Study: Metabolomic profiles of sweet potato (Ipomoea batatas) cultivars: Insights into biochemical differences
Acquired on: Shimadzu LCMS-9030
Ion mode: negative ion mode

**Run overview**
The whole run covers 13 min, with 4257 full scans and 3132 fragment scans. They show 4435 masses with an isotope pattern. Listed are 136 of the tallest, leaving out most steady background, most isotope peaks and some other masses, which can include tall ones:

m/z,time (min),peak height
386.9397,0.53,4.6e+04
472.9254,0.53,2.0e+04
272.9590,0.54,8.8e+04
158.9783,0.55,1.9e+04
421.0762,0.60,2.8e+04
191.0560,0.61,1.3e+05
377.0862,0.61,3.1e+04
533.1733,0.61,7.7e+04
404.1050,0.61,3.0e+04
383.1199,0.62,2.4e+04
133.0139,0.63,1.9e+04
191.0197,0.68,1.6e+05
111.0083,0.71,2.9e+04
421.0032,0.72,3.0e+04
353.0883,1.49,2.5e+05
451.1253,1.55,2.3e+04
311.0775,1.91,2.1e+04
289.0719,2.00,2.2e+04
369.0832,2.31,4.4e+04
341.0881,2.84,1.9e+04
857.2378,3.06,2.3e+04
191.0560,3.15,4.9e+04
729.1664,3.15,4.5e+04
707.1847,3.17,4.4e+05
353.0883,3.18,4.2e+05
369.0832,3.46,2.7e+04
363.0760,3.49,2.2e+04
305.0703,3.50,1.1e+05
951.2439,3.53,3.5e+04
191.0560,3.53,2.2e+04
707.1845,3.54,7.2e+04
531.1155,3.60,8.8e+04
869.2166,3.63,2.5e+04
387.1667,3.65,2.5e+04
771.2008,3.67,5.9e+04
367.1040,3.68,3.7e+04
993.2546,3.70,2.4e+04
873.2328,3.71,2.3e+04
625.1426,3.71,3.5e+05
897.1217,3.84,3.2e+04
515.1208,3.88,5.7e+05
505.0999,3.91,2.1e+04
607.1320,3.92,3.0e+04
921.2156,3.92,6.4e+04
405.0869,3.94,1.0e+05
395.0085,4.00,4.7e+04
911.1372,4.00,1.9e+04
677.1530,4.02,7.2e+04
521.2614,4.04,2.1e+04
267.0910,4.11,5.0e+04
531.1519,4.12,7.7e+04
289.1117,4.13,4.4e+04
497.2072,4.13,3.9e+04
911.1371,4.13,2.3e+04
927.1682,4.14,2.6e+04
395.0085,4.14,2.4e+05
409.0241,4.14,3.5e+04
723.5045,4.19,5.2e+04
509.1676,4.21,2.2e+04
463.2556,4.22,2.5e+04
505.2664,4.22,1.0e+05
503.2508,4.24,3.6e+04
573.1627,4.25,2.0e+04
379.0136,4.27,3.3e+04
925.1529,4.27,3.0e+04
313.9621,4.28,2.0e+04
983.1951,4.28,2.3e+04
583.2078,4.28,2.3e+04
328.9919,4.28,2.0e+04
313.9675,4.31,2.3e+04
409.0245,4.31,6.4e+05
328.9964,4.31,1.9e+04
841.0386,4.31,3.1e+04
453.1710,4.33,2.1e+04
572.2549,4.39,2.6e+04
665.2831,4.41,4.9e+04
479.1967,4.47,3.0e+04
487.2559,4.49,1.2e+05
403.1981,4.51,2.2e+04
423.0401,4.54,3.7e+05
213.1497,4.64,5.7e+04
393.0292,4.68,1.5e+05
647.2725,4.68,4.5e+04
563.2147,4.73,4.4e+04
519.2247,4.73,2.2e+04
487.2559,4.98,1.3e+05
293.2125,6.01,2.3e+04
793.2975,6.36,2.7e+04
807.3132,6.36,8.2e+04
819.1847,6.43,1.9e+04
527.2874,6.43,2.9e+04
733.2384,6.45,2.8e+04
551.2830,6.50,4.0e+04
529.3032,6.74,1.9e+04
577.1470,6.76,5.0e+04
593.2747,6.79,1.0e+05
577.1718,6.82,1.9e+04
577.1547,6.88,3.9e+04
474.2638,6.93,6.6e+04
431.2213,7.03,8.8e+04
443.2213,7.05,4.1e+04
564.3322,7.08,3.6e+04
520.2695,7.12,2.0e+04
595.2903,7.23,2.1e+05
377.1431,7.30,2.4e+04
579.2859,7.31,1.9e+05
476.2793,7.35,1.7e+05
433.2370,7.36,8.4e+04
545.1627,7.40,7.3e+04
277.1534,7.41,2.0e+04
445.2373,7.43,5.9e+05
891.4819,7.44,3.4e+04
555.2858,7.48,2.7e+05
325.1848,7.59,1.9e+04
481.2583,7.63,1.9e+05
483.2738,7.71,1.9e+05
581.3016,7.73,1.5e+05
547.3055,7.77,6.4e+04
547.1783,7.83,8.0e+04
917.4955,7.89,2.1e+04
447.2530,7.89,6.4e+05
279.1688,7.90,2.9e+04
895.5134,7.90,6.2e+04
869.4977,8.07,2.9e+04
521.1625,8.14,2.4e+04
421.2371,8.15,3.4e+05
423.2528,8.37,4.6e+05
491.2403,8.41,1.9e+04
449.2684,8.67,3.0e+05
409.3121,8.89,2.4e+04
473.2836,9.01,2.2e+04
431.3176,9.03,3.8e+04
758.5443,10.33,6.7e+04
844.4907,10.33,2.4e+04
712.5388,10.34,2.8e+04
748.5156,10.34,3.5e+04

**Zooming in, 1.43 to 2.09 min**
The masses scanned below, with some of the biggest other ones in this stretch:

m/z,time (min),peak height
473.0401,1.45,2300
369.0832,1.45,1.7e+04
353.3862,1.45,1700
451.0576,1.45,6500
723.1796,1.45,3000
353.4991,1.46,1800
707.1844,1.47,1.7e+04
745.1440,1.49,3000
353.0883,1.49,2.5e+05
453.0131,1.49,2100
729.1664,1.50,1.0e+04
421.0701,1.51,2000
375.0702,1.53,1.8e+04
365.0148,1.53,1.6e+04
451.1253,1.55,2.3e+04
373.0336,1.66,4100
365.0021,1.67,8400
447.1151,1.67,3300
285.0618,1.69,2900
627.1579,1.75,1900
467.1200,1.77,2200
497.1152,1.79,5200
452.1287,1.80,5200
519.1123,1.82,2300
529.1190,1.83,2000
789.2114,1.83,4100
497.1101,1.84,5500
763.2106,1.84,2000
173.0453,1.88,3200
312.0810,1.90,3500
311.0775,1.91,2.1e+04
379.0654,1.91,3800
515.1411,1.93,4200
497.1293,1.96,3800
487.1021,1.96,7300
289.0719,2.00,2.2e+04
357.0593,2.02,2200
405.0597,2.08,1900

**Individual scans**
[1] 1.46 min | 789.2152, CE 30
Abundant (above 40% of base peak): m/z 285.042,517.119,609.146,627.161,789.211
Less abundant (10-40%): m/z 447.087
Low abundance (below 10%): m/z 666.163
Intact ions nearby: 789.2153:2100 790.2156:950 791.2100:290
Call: Ion C33H41O22-, likely [M-H]- of C33H42O22; structure open. This scan alone may not settle the call. (p = 0.89).
Annotated peaks: 789.211 = C33H41O22- precursor | 609.146 = C27H29O16- | 517.119 = C21H25O15- | 285.042 = C15H9O6-

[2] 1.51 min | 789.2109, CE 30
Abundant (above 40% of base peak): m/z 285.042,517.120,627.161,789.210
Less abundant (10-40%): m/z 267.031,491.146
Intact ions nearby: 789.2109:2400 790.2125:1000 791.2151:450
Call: Ion C33H41O22-, likely [M-H]- of C33H42O22; structure open.

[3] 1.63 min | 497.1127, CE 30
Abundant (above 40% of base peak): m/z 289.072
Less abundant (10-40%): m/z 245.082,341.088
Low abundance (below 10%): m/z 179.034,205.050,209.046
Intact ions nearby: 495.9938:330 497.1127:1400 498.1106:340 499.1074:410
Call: Formula only (level 4): C22H26O11S, [M-H]-.
Annotated peaks: 341.088 = C15H17O9- | 289.072 = C15H13O6- | 245.082 = C14H13O4- | 209.046 = C10H9O5- | 205.050 = C11H9O4- | 179.034 = C9H7O4-

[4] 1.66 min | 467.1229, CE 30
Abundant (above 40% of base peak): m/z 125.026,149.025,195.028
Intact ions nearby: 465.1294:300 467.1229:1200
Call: Ion formula C21H23O12-; adduct and structure open. This scan alone may not settle the call.

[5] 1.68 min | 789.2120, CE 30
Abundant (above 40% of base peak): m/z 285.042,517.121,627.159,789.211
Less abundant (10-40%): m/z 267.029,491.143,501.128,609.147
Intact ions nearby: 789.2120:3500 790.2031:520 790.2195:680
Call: Ion C33H41O22-, likely [M-H]- of C33H42O22; structure open.

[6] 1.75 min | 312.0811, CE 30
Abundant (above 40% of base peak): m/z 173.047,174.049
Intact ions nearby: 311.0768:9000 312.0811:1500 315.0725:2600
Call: Ion formula probably C14H15O8-. What was isolated is the M+1 isotope of that ion.

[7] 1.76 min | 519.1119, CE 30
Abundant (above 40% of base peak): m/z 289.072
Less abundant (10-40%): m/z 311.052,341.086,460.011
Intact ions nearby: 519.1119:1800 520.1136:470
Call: Ion C22H24NaO13-, likely [M-H+HCOONa]- of C21H24O11; structure open. Another ion of the same compound would help confirm this. (p = 0.71).
Annotated peaks: 311.052 = C15H12NaO6- | 289.072 = C15H13O6-

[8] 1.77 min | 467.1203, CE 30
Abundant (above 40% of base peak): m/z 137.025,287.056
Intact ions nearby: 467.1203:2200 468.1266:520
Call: Ion formula C21H23O12-; adduct and structure open. This scan alone may not settle the call. (p = 0.97).
Annotated peaks: 287.056 = C15H11O6- | 137.025 = C7H5O3-

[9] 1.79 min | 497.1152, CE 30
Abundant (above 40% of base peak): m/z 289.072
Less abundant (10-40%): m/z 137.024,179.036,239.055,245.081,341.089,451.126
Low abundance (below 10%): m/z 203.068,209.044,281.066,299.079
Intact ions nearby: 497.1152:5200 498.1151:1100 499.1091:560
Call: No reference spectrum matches. Tentative formulas, best first: C23H21N4O7S- 0.10.

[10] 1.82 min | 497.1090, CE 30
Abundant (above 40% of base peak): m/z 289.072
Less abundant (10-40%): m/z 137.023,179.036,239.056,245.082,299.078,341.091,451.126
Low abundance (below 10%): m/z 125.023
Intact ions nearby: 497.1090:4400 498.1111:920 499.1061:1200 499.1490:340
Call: Ion formula probably C19H26ClO13-. Another ion of the same compound would help confirm this.

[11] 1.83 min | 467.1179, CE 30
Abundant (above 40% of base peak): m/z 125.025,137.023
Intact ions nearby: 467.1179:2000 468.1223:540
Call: Ion formula C21H23O12-; adduct and structure open. (p = 0.99).
Annotated peaks: 125.025 = C6H5O3-

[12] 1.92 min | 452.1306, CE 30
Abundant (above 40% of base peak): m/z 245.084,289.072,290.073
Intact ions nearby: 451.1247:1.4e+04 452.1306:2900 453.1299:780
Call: Ion formula C21H23O11-; adduct and structure open. What was isolated is the M+1 isotope of that ion.

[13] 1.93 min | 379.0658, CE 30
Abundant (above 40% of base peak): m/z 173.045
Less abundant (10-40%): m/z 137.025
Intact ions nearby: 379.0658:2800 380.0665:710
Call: Ion C15H16NaO10-, likely [M-H+HCOONa]- of C14H16O8; structure open. Another ion of the same compound would help confirm this. (p = 0.87).
Annotated peaks: 173.045 = C7H9O5- | 137.025 = C7H5O3-

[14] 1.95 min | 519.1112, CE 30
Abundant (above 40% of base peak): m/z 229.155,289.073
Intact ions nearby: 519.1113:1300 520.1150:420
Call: Ion formula probably C22H24NaO13-. Another ion of the same compound would help confirm this.

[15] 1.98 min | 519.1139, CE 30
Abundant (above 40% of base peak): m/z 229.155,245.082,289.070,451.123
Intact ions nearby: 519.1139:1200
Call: Ion formula C22H24NaO13-; adduct and structure open. (p = 0.93). Likely class: Flavonoids. Another ion of the same compound would help confirm this.
Annotated peaks: 245.082 = C14H13O4-

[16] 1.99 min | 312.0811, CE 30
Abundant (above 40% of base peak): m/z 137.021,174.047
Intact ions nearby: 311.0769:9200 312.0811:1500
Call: Ion formula C14H15O8-; adduct and structure open. What was isolated is the M+1 isotope of that ion.

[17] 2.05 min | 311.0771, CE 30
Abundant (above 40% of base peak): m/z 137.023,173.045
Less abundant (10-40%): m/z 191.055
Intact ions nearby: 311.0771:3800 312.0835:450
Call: Comes out with scan 13, and together they fit one molecule, C14H16O8, as [M-H+HCOONa]- there and [M-H]- here. That would make the ion C14H15O8-.
Annotated peaks: 191.055 = C7H11O6- | 173.045 = C7H9O5-

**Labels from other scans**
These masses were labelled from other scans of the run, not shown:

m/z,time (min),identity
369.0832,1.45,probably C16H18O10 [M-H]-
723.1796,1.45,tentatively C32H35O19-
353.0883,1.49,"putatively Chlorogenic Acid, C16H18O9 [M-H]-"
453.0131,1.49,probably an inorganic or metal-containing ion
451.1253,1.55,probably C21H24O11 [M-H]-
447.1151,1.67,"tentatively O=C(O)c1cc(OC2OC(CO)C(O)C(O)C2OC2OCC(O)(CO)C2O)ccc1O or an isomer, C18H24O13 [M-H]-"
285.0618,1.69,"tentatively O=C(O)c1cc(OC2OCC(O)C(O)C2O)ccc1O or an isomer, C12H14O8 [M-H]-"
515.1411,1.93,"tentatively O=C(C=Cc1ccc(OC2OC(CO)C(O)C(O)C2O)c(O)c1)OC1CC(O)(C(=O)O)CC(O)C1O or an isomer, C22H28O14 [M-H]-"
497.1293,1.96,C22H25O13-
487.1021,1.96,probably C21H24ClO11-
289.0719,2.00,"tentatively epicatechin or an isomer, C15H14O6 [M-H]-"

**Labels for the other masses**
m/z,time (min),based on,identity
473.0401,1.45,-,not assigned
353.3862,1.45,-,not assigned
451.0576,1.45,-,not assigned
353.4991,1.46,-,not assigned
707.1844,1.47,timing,probably [2M-H]- of the molecule that gives 353.0883 (putatively Chlorogenic Acid)
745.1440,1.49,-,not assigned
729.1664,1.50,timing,probably [2M+Na-2H]- of the molecule that gives 353.0883 (putatively Chlorogenic Acid)
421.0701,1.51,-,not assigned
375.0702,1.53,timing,probably [M+Na-2H]- of the molecule that gives 353.0883 (putatively Chlorogenic Acid)
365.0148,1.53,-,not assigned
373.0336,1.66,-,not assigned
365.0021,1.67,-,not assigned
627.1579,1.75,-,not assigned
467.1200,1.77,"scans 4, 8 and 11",probably C21H23O12-
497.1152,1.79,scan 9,not assigned
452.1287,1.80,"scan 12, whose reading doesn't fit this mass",not assigned
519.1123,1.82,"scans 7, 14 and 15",probably C21H24O11 [M-H+HCOONa]-
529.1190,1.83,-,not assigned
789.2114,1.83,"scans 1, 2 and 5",probably C33H42O22 [M-H]-
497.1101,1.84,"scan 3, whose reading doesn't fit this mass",not assigned
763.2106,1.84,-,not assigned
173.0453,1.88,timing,probably an in-source fragment of the molecule that gives 379.0654 (C14H16O8)
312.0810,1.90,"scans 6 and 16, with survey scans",probably an isotope peak of 311.0775
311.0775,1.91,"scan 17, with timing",probably [M-H]- of the molecule that gives 379.0654 (C14H16O8)
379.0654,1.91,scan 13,probably C14H16O8 [M-H+HCOONa]-
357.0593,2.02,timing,probably [M-H+HCOONa]- of the molecule that gives 289.0719 (tentatively epicatechin or an isomer)
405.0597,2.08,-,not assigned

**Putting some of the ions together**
- At 1.49 min, 4 masses probably come from one molecule, putatively Chlorogenic Acid (C16H18O9): 353.0883 [M-H]-, 375.0702 [M+Na-2H]-, 707.1844 [2M-H]- and 729.1664 [2M+Na-2H]-.
- At 1.91 min, 3 masses probably come from one molecule, C14H16O8: 379.0654 [M-H+HCOONa]-, 311.0775 [M-H]- and 173.0453 fragment.
- At 2.00 min, 2 masses probably come from one molecule, tentatively epicatechin or an isomer (C15H14O6): 289.0719 [M-H]- and 357.0593 [M-H+HCOONa]-.